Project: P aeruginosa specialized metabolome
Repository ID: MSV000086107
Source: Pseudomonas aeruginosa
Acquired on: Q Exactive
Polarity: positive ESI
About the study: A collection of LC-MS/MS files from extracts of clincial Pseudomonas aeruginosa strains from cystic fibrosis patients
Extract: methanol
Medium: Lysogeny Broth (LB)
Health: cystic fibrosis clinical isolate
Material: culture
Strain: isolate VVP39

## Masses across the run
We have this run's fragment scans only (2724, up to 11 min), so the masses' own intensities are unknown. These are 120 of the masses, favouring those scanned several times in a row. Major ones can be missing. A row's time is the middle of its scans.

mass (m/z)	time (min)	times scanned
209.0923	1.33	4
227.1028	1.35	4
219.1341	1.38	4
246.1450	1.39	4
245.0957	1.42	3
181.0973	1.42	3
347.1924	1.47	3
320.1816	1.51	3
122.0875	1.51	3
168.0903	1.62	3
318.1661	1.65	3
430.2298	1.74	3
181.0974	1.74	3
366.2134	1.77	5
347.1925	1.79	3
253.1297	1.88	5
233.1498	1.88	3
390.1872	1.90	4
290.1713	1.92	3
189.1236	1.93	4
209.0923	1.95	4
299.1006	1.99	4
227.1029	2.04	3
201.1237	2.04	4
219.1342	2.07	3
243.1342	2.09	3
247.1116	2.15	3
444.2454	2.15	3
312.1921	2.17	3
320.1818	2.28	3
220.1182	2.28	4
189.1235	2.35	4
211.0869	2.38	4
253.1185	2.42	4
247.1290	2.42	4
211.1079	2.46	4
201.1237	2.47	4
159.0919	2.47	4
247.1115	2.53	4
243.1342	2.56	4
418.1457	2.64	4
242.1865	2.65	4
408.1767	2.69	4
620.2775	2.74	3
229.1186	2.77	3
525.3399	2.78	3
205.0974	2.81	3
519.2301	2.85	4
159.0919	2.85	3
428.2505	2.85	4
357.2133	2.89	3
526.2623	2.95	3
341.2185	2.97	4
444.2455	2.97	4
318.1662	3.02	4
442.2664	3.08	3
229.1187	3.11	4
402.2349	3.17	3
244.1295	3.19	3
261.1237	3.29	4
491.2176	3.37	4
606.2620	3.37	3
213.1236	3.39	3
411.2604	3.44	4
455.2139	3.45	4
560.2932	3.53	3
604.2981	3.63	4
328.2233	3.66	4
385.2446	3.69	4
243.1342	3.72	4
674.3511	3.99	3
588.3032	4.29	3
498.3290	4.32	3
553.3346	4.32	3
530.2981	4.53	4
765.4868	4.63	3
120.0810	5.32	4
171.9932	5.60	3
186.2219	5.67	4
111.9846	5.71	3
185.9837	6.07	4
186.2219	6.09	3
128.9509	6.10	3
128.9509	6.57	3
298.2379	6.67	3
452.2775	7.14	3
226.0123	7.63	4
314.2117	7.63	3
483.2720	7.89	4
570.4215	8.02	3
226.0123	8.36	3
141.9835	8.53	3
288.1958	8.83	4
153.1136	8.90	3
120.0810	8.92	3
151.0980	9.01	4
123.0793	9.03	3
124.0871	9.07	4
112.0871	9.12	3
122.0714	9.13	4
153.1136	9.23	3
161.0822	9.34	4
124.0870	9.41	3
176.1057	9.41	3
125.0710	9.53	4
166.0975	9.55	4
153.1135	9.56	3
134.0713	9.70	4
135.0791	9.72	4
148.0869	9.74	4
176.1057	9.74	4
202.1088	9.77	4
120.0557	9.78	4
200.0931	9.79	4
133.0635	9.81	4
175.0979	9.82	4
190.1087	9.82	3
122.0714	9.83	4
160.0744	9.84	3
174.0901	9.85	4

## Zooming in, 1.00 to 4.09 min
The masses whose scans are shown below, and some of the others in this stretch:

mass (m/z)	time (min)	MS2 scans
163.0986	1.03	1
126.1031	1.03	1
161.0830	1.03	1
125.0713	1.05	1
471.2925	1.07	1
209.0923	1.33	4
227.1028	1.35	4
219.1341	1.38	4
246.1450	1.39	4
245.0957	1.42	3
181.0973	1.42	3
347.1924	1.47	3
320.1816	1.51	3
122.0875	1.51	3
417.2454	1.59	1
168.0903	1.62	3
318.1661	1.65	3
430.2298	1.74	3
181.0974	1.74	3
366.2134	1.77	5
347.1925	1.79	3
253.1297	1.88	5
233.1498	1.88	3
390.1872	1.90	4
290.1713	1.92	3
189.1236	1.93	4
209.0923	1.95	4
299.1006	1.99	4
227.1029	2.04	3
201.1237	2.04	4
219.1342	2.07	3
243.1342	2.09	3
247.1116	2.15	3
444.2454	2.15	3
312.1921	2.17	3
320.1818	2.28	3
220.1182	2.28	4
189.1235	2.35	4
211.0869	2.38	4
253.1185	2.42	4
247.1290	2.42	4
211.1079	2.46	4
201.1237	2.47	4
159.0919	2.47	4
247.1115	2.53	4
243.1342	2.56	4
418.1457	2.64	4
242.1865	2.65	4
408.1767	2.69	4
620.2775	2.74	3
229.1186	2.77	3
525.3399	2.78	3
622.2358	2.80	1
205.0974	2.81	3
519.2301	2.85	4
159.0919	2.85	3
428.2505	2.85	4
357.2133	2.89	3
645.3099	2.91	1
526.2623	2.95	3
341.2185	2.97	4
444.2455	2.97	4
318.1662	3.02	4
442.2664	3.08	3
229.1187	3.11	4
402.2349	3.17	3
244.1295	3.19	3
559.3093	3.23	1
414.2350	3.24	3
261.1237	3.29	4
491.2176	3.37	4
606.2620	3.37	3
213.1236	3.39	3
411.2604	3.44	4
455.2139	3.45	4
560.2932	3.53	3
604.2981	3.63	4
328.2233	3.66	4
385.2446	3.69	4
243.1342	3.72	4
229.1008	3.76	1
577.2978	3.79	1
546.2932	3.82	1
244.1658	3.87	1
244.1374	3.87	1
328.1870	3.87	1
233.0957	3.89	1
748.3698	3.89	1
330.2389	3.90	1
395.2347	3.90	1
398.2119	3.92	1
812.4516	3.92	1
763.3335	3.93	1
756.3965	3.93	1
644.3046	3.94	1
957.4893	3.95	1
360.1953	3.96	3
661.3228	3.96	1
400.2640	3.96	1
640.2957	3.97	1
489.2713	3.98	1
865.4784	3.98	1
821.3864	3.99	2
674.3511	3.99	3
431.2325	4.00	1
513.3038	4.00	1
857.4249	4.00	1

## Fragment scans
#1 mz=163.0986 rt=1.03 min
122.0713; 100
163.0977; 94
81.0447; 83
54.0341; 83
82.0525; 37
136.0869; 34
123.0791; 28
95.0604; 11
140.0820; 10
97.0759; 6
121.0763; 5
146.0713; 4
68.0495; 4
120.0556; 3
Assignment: Fragments: 136.0869 C7H10N3+, 122.0713 C6H8N3+, 81.0447 C4H5N2+, 54.0341 C3H4N+. Ion formula C8H11N4+; adduct and structure open.

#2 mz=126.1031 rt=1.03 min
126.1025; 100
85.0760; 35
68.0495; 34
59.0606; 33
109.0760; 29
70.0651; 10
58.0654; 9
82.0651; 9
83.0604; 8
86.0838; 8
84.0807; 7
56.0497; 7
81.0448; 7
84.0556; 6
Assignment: Assigned product ions: 85.0760 C4H9N2+, 68.0495 C4H6N+, 59.0606 C2H7N2+. Ion formula C6H12N3+; adduct and structure open.

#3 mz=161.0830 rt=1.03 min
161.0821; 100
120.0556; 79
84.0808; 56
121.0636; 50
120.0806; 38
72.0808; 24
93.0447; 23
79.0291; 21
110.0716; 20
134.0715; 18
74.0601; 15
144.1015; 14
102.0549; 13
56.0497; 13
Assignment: Fragments: 120.0556 C6H6N3+, 93.0447 C5H5N2+. Ion formula C8H9N4+; adduct and structure open.

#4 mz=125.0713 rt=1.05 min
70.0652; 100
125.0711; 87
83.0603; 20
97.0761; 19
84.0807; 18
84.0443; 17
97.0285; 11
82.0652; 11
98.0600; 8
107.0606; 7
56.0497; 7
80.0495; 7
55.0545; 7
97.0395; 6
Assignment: Ion formula C6H9N2O+; adduct and structure open. May be an in-source fragment.

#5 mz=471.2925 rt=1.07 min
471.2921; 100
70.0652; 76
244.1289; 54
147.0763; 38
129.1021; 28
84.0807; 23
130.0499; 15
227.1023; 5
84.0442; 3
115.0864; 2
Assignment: Assigned ions: 244.1289 C10H18N3O4+, 147.0763 C5H11N2O3+, 130.0499 C5H8NO3+, 129.1021 C6H13N2O+, 84.0807 C5H10N+, 70.0652 C4H8N+. Ion formula C21H39N6O6+; adduct and structure open. Class: Carboxylic acids and derivatives.

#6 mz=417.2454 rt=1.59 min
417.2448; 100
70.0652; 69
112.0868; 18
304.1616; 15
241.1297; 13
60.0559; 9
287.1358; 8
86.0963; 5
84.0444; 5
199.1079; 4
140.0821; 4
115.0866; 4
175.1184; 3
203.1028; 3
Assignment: Fragments: 304.1616 C11H22N5O5+, 287.1358 C11H19N4O5+, 241.1297 C10H17N4O3+, 112.0868 C5H10N3+, 86.0963 C5H12N+, 70.0652 C4H8N+. [M+H]+ of C17H32N6O6; a weak lead is Arg-Glu-Ile, CCC(C)C(NC(=O)C(CCC(=O)O)NC(=O)C(N)CCCN=C(N)N)C(=O)O or something close to it. Class: Polypeptides.
Ranked candidates for C17H32N6O6 [M+H]+:
  Arg-Glu-Ile, CCC(C)C(NC(=O)C(CCC(=O)O)NC(=O)C(N)CCCN=C(N)N)C(=O)O (0.18)
  Arg-Glu-Leu, CC(C)CC(NC(=O)C(CCC(=O)O)NC(=O)C(N)CCCN=C(N)N)C(=O)O (0.11)
  not listed (0.71)

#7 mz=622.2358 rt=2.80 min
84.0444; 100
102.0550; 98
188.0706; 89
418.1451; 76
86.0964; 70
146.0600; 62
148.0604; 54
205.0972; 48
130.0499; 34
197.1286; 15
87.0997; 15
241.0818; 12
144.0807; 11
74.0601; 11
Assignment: Fragments with one fitting formula: 148.0604 C5H10NO4+, 130.0499 C5H8NO3+, 102.0550 C4H8NO2+, 86.0964 C5H12N+, 84.0444 C4H6NO+. Possible markers: 86.0964 (leucine or isoleucine immonium), 84.0444 (glutamate or glutamine fragment).

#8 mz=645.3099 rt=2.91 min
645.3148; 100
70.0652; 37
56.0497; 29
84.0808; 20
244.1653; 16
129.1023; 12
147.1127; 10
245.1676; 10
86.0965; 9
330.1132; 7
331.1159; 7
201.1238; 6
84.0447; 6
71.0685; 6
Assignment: Likely formula C27H45N7O9S ([M+H]+, ion C27H46N7O9S+). What was isolated is the M+1 isotope of that ion.

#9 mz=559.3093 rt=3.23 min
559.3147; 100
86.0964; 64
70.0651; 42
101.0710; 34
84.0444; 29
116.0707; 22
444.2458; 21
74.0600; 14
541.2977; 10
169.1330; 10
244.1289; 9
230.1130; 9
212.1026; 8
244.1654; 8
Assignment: Mass differences fit H2O to 541.2977. Ranked ion formulas (unconfirmed): C24H43N6O9+ 0.87. Top candidate: [M+H]+ of C24H42N6O9. Assuming C24H43N6O9+: assigned product ions: 101.0710 C4H9N2O+, 86.0964 C5H12N+, 84.0444 C4H6NO+, 70.0651 C4H8N+.

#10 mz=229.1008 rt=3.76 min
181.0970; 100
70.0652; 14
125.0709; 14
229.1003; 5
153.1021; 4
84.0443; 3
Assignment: Fragments: 181.0970 C9H13N2O2+, 125.0709 C6H9N2O+, 70.0652 C4H8N+. Ion formula C10H17N2O2S+; adduct and structure open.

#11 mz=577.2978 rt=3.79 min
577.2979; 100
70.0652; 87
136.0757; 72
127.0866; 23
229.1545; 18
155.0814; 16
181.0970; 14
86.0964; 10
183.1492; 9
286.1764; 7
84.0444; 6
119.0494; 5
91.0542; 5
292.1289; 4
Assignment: Likely formula C27H40N6O8 ([M+H]+, ion C27H41N6O8+). Class: Polypeptides.

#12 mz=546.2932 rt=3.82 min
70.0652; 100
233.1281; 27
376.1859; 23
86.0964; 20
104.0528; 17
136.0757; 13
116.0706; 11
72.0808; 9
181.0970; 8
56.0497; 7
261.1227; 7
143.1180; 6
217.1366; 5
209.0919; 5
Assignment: Assigned product ions: 376.1859 C19H26N3O5+, 233.1281 C13H17N2O2+, 136.0757 C8H10NO+, 116.0706 C5H10NO2+, 86.0964 C5H12N+, 70.0652 C4H8N+. Likely formula C27H39N5O7 ([M+H]+, ion C27H40N5O7+). Class: Polypeptides.

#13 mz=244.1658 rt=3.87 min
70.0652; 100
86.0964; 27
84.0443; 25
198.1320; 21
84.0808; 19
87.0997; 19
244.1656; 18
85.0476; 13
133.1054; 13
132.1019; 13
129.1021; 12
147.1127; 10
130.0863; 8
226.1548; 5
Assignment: Assigned ions: 132.1019 C6H14NO2+, 129.1021 C6H13N2O+, 86.0964 C5H12N+, 84.0808 C5H10N+, 84.0443 C4H6NO+, 70.0652 C4H8N+. Likely formula C11H21N3O3 ([M+H]+, ion C11H22N3O3+). Class: Carboxylic acids and derivatives.
Ranked candidates for C11H21N3O3 [M+H]+:
  prolyllysine, NCCCCC(NC(=O)C1CCCN1)C(=O)O (0.45)
  not listed (0.55)

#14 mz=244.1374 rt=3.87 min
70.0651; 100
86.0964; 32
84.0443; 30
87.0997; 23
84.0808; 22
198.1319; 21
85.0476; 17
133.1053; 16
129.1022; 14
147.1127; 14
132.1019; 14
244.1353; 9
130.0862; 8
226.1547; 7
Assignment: Mass differences fit CH2O2 to 198.1319. Likely formula C11H18N2O4 ([M+H]+, ion C11H19N2O4+). What was isolated is the M+1 isotope of that ion.

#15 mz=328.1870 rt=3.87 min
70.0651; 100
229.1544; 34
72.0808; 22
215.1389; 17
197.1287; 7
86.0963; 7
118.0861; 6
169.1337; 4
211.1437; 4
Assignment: Fragment formulas: 229.1544 C11H21N2O3+, 215.1389 C10H19N2O3+, 197.1287 C10H17N2O2+, 86.0963 C5H12N+, 72.0808 C4H10N+, 70.0651 C4H8N+. Likely formula C15H25N3O5 ([M+H]+, ion C15H26N3O5+).
Ranked candidates:
  CC(C)C(NC(=O)C(NC(=O)C1CCC(=O)N1)C(C)C)C(=O)O as [M+H]+ (in silico) (0.16)
  Glu-Val-Val, CC(C)C(NC(=O)C(NC(=O)C(N)CCC(=O)O)C(C)C)C(=O)O as [M+H-H2O]+ (0.10)
  not listed (0.74)

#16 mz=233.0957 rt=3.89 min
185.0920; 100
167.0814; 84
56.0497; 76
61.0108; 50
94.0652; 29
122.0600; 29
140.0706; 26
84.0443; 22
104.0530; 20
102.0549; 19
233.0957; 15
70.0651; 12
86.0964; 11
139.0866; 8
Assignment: Assigned ions: 185.0920 C8H13N2O3+, 167.0814 C8H11N2O2+. Ion formula C9H17N2O3S+; adduct and structure open. Class: Carboxylic acids and derivatives.
Ranked candidates for C9H16N2O3S [M+H]+:
  CSCCC(N)C(=O)NC1(C(=O)O)CC1 (0.34)
  not listed (0.66)

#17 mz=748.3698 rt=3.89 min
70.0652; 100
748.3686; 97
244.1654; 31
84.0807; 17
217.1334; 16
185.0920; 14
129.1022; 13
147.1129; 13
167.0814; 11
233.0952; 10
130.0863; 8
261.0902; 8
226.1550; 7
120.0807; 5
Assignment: Fragment formulas: 244.1654 C11H22N3O3+, 70.0652 C4H8N+. [M+H]+ of C35H53N7O9S; probably CSCCC(NC(=O)C(N)CCC(=O)O)C(=O)N1CCCC1C(=O)NC(Cc1ccccc1)C(=O)N1CCCC1C(=O)NC(CCCCN)C(=O)O or a near isomer. Class: Polypeptides.

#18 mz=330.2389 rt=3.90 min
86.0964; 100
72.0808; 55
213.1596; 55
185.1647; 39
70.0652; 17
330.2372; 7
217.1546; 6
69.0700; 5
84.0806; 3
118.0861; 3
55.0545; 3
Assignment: Assigned product ions: 213.1596 C11H21N2O2+, 185.1647 C10H21N2O+, 86.0964 C5H12N+, 72.0808 C4H10N+. Likely formula C16H31N3O4 ([M+H]+, ion C16H32N3O4+).
Ranked candidates for C16H31N3O4 [M+H]+:
  Leu-Val-Val, CC(C)CC(N)C(=O)NC(C(=O)NC(C(=O)O)C(C)C)C(C)C (0.11)
  Ile-Val-Val, CCC(C)C(N)C(=O)NC(C(=O)NC(C(=O)O)C(C)C)C(C)C (0.05)
  Val-Ile-Val, CCC(C)C(NC(=O)C(N)C(C)C)C(=O)NC(C(=O)O)C(C)C (0.05)
  Val-Leu-Val, CC(C)CC(NC(=O)C(N)C(C)C)C(=O)NC(C(=O)O)C(C)C (0.03)
  not listed (0.76)

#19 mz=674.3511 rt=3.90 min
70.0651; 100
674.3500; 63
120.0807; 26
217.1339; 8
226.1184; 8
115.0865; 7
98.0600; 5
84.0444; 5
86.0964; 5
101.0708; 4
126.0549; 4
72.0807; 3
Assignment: Peaks explained: 226.1184 C10H16N3O3+, 217.1339 C13H17N2O+, 120.0807 C8H10N+, 70.0651 C4H8N+. [M+H]+ of C32H47N7O9; a weak lead is CC(C)C(NC(=O)C(CO)NC(=O)C(CCC(N)=O)NC(=O)C1CCCN1C(=O)C1CCCN1C(=O)C(N)Cc1ccccc1)C(=O)O or something close to it. Class: Polypeptides.

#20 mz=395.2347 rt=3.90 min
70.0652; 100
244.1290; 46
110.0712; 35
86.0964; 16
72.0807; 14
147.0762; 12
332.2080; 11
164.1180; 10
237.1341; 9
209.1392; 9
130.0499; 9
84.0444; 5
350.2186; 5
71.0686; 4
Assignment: Fragments with one fitting formula: 147.0762 C5H11N2O3+, 110.0712 C5H8N3+, 86.0964 C5H12N+, 72.0807 C4H10N+, 70.0652 C4H8N+. Possible markers: 110.0712 (histidine immonium), 86.0964 (leucine or isoleucine immonium), 70.0652 (proline immonium).

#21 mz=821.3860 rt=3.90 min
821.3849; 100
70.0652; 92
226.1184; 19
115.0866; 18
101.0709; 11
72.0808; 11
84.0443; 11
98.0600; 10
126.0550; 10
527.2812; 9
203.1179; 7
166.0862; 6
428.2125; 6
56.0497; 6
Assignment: Fragments: 226.1184 C10H16N3O3+, 115.0866 C5H11N2O+, 101.0709 C4H9N2O+, 70.0652 C4H8N+. Tentative composition C37H57N8O11S+.

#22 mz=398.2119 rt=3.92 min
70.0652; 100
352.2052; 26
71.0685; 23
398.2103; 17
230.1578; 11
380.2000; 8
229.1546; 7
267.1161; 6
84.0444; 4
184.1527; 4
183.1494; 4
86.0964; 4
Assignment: Mass differences fit CH2O2 to 352.2052. Tentative composition C18H29N4O6+. What was isolated is the M+1 isotope of that ion.

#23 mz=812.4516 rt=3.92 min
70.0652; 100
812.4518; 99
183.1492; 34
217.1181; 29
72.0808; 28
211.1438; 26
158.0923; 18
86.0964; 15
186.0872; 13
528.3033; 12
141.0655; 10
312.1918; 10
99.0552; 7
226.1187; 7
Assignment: Peaks explained: 217.1181 C9H17N2O4+, 211.1438 C11H19N2O2+, 183.1492 C10H19N2O+, 158.0923 C6H12N3O2+, 72.0808 C4H10N+, 70.0652 C4H8N+. Tentative composition C36H62N9O12+.

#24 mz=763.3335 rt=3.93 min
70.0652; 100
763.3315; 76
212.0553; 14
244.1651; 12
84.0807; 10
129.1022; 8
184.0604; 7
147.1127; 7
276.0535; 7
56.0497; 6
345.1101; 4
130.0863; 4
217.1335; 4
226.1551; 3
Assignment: Assigned product ions: 244.1651 C11H22N3O3+, 212.0553 C9H10NO5+, 84.0807 C5H10N+, 70.0652 C4H8N+. Likely formula C35H50N6O11S ([M+H]+, ion C35H51N6O11S+).

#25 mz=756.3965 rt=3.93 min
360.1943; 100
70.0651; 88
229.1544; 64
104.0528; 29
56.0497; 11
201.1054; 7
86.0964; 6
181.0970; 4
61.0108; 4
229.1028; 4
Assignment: Tentative composition C33H55N8O12+. What was isolated is the M+1 isotope of that ion.

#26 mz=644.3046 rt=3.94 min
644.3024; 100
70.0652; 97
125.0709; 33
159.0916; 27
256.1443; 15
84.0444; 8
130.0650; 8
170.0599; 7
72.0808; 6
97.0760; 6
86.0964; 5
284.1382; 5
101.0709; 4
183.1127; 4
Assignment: Peaks explained: 125.0709 C6H9N2O+, 70.0652 C4H8N+. Likely formula C30H41N7O9 ([M+H]+, ion C30H42N7O9+).
Ranked candidates for C30H41N7O9 [M+H]+:
  CC(C)C(NC(=O)C(CCC(N)=O)NC(=O)C(CC(=O)O)NC(=O)C(Cc1c[nH]c2ccccc12)NC(=O)C1CCCN1)C(=O)O (in silico) (0.19)
  not listed (0.81)

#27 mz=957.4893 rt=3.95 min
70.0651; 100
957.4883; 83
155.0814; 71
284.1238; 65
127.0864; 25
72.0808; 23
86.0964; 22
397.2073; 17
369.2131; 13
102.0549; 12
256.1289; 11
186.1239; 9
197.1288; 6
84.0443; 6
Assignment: Assigned ions: 284.1238 C12H18N3O5+, 155.0814 C7H11N2O2+, 70.0651 C4H8N+. Tentative composition C41H69N10O16+.

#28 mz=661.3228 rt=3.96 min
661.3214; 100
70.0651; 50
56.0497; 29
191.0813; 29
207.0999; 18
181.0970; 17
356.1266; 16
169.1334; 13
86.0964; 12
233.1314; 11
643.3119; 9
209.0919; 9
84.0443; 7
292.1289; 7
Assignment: Mass differences fit H2O to 643.3119. Fragments with one fitting formula: 169.1334 C9H17N2O+, 86.0964 C5H12N+, 84.0443 C4H6NO+, 70.0651 C4H8N+, 56.0497 C3H6N+. Possible markers: 86.0964 (leucine or isoleucine immonium), 70.0651 (proline immonium). Ranked ion formulas (unconfirmed): C36H45N4O8+ 0.10.

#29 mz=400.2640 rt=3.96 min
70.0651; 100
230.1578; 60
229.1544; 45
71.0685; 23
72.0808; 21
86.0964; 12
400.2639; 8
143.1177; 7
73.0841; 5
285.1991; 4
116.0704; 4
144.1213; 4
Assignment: Likely formula C19H34N4O5 ([M+H]+, ion C19H35N4O5+). What was isolated is the M+1 isotope of that ion.

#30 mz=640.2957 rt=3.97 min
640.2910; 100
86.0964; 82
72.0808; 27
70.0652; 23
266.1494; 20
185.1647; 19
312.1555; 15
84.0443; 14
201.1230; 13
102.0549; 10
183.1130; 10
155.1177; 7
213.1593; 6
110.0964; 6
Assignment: Fragments with one fitting formula: 102.0549 C4H8NO2+, 86.0964 C5H12N+, 84.0443 C4H6NO+, 72.0808 C4H10N+, 70.0652 C4H8N+. Possible markers: 86.0964 (leucine or isoleucine immonium), 84.0443 (glutamate or glutamine fragment), 70.0652 (proline immonium).

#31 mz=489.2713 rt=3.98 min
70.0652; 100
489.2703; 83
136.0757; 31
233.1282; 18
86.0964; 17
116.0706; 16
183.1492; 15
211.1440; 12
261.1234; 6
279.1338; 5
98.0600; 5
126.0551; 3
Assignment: Fragments: 233.1282 C13H17N2O2+, 183.1492 C10H19N2O+, 136.0757 C8H10NO+, 116.0706 C5H10NO2+, 86.0964 C5H12N+, 70.0652 C4H8N+. [M+H]+ of C25H36N4O6; a weak lead is CC(C)CC(N)C(=O)N1CCCC1C(=O)NC(Cc1ccc(O)cc1)C(=O)N1CCCC1C(=O)O or something close to it. Class: Polypeptides.

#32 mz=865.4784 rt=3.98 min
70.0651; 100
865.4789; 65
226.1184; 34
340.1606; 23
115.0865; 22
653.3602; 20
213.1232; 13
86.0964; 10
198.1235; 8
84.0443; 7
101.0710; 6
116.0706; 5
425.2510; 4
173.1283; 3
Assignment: Assigned product ions: 226.1184 C10H16N3O3+, 70.0651 C4H8N+. Likely formula C39H64N10O12 ([M+H]+, ion C39H65N10O12+). Class: Polypeptides.

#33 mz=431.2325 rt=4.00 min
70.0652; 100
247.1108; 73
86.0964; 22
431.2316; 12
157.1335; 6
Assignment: Assigned product ions: 247.1108 C10H19N2O3S+, 157.1335 C8H17N2O+, 86.0964 C5H12N+, 70.0652 C4H8N+. Likely formula C19H34N4O5S ([M+H]+, ion C19H35N4O5S+). Class: Polypeptides.
Ranked candidates for C19H34N4O5S [M+H]+:
  CCC(C)C(NC(=O)C(C)N)C(=O)N1CCCC1C(=O)NC(CCSC)C(=O)O (0.26)
  CSCCC(NC(=O)C1CCCN1C(=O)C(CC(C)C)NC(=O)C(C)N)C(=O)O (0.16)
  not listed (0.58)

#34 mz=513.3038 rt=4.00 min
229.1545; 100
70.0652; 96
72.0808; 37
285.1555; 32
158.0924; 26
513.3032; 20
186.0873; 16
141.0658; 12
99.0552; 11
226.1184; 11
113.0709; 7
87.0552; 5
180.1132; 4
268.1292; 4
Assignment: Tentative composition C23H41N6O7+.

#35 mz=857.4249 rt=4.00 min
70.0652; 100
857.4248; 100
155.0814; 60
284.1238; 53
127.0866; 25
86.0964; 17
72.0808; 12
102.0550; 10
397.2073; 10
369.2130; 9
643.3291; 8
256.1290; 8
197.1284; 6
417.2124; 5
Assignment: Fragments with one fitting formula: 155.0814 C7H11N2O2+, 127.0866 C6H11N2O+, 86.0964 C5H12N+, 72.0808 C4H10N+, 70.0652 C4H8N+. Possible markers: 86.0964 (leucine or isoleucine immonium), 70.0652 (proline immonium).

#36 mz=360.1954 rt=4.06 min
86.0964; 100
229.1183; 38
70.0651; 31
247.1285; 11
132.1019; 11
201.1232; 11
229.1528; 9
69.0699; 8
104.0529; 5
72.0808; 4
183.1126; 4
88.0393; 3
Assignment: Fragment formulas: 229.1183 C10H17N2O4+, 201.1232 C9H17N2O3+, 132.1019 C6H14NO2+, 86.0964 C5H12N+, 70.0651 C4H8N+, 69.0699 C5H9+. Likely formula C16H29N3O4S ([M+H]+, ion C16H30N3O4S+). Class: Carboxylic acids and derivatives.
Ranked candidates for C16H29N3O4S [M+H]+:
  Met-Ile-Pro, CCC(C)C(NC(=O)C(N)CCSC)C(=O)N1CCCC1C(=O)O (0.22)
  not listed (0.78)

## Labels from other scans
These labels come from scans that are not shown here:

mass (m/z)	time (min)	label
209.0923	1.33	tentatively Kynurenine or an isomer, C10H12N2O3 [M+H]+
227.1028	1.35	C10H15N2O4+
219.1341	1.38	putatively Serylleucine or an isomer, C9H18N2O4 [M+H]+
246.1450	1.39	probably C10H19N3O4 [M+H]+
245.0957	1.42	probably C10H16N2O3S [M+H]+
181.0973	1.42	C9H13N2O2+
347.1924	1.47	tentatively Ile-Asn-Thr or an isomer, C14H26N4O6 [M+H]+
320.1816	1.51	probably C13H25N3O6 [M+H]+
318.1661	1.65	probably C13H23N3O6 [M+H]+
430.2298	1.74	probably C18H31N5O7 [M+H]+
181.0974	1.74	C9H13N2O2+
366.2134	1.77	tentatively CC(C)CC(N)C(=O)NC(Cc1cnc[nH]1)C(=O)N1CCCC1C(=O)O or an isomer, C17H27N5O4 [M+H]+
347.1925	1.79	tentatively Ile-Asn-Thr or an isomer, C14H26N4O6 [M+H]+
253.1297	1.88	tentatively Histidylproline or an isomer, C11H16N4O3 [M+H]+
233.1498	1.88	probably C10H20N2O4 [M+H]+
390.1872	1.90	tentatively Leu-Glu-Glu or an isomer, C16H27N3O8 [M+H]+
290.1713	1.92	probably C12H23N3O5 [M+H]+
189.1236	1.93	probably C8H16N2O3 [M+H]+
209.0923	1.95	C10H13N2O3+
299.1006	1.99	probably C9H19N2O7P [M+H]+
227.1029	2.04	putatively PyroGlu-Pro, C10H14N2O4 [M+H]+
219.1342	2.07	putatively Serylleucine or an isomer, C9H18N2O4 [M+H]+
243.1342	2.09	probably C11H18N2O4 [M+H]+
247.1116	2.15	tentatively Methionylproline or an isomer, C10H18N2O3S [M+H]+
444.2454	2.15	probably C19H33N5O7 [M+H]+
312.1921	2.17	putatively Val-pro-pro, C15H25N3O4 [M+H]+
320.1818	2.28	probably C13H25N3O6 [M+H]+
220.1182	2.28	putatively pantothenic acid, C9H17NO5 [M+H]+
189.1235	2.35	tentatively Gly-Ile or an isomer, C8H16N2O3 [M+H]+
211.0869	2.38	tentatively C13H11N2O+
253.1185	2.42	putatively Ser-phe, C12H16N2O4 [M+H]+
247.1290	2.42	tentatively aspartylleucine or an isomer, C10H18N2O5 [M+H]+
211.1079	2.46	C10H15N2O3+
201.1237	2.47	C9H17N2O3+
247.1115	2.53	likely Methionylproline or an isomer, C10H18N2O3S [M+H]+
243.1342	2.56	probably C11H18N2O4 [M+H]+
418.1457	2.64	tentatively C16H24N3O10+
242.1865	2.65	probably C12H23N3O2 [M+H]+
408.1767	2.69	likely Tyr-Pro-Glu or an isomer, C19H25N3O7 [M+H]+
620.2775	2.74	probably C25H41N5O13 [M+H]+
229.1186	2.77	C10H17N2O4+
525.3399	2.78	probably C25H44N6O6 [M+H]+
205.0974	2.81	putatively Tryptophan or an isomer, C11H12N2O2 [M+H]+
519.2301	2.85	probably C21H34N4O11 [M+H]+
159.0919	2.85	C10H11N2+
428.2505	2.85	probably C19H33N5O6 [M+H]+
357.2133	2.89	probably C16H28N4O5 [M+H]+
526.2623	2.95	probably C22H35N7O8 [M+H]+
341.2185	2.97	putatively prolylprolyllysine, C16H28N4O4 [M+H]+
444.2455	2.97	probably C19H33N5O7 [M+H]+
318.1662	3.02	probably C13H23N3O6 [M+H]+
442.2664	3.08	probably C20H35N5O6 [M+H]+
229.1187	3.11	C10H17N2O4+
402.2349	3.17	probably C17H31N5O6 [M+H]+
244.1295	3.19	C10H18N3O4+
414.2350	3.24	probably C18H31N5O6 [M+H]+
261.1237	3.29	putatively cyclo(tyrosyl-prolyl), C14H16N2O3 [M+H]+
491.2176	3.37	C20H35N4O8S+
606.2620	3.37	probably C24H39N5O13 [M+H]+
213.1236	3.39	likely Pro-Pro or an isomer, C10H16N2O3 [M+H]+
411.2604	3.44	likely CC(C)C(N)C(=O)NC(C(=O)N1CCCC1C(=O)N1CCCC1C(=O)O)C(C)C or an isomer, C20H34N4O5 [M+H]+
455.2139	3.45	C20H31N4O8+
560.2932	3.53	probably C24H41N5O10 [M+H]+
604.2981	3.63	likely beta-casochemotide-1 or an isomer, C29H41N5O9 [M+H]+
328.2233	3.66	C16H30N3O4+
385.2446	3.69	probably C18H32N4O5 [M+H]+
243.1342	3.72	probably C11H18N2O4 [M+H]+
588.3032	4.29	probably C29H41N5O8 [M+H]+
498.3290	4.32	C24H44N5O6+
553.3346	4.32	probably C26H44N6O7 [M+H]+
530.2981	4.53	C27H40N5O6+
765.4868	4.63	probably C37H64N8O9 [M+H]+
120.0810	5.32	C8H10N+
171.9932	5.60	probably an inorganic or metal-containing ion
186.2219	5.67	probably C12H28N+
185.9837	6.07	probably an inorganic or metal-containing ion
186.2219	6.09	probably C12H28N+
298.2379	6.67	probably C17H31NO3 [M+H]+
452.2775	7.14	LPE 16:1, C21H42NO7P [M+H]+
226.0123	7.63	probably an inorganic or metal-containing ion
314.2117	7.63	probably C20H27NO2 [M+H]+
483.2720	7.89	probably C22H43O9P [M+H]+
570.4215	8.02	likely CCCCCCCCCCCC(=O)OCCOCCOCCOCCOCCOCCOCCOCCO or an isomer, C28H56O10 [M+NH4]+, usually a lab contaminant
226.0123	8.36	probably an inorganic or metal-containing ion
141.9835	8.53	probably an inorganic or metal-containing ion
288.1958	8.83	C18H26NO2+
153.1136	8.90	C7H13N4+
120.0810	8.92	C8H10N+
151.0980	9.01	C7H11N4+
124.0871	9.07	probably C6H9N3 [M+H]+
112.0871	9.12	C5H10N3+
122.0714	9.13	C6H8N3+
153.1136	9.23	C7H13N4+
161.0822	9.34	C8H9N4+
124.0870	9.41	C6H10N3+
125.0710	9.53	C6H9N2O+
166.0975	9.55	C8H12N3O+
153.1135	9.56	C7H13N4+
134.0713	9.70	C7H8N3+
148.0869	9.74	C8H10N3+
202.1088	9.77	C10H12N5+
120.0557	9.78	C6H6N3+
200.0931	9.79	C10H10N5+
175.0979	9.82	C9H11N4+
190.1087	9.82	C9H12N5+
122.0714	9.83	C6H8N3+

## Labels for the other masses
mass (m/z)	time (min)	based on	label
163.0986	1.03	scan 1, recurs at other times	C8H11N4+ (perhaps background, or a peak's tail)
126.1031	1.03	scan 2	C6H12N3+
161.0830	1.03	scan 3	C8H9N4+
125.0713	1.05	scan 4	C6H9N2O+
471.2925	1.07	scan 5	C21H39N6O6+
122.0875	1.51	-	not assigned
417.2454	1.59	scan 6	tentatively Arg-Glu-Ile or an isomer, C17H32N6O6 [M+H]+
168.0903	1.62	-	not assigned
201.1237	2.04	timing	probably [M+H-H2O]+ of the molecule that gives 219.1342 (putatively Serylleucine or an isomer)
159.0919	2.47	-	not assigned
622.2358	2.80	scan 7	not assigned
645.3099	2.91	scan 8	perhaps an isotope peak of C27H46N7O9S+
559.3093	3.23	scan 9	not assigned
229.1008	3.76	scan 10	C10H17N2O2S+
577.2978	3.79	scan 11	probably C27H40N6O8 [M+H]+
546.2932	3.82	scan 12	probably C27H39N5O7 [M+H]+
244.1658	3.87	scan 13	probably C11H21N3O3 [M+H]+
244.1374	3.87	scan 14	perhaps an isotope peak of C11H19N2O4+
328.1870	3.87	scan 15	probably C15H25N3O5 [M+H]+
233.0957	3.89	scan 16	C9H17N2O3S+
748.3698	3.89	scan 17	likely CSCCC(NC(=O)C(N)CCC(=O)O)C(=O)N1CCCC1C(=O)NC(Cc1ccccc1)C(=O)N1CCCC1C(=O)NC(CCCCN)C(=O)O or an isomer, C35H53N7O9S [M+H]+
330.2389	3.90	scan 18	probably C16H31N3O4 [M+H]+
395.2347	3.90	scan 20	not assigned
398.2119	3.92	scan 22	perhaps an isotope peak of C18H29N4O6+
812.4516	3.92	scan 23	tentatively C36H62N9O12+
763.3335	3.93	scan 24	probably C35H50N6O11S [M+H]+
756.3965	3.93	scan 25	perhaps an isotope peak of C33H55N8O12+
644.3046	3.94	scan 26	probably C30H41N7O9 [M+H]+
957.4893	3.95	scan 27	tentatively C41H69N10O16+
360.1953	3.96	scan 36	probably C16H29N3O4S [M+H]+
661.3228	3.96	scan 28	not assigned
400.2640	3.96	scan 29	perhaps an isotope peak of C19H35N4O5+
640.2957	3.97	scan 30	not assigned
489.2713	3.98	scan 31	tentatively CC(C)CC(N)C(=O)N1CCCC1C(=O)NC(Cc1ccc(O)cc1)C(=O)N1CCCC1C(=O)O or an isomer, C25H36N4O6 [M+H]+
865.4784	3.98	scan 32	probably C39H64N10O12 [M+H]+
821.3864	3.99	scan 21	tentatively C37H57N8O11S+
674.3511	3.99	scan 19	tentatively CC(C)C(NC(=O)C(CO)NC(=O)C(CCC(N)=O)NC(=O)C1CCCN1C(=O)C1CCCN1C(=O)C(N)Cc1ccccc1)C(=O)O or an isomer, C32H47N7O9 [M+H]+
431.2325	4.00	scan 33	probably C19H34N4O5S [M+H]+
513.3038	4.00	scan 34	tentatively C23H41N6O7+
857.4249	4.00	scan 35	not assigned
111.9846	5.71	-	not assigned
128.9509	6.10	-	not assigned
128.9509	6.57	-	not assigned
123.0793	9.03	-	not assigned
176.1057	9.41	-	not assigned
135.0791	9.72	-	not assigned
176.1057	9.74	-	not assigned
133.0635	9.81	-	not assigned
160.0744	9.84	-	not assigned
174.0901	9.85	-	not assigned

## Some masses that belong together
- At 2.07 min, 2 masses probably come from one molecule, putatively Serylleucine or an isomer (C9H18N2O4): 219.1342 [M+H]+ and 201.1237 [M+H-H2O]+.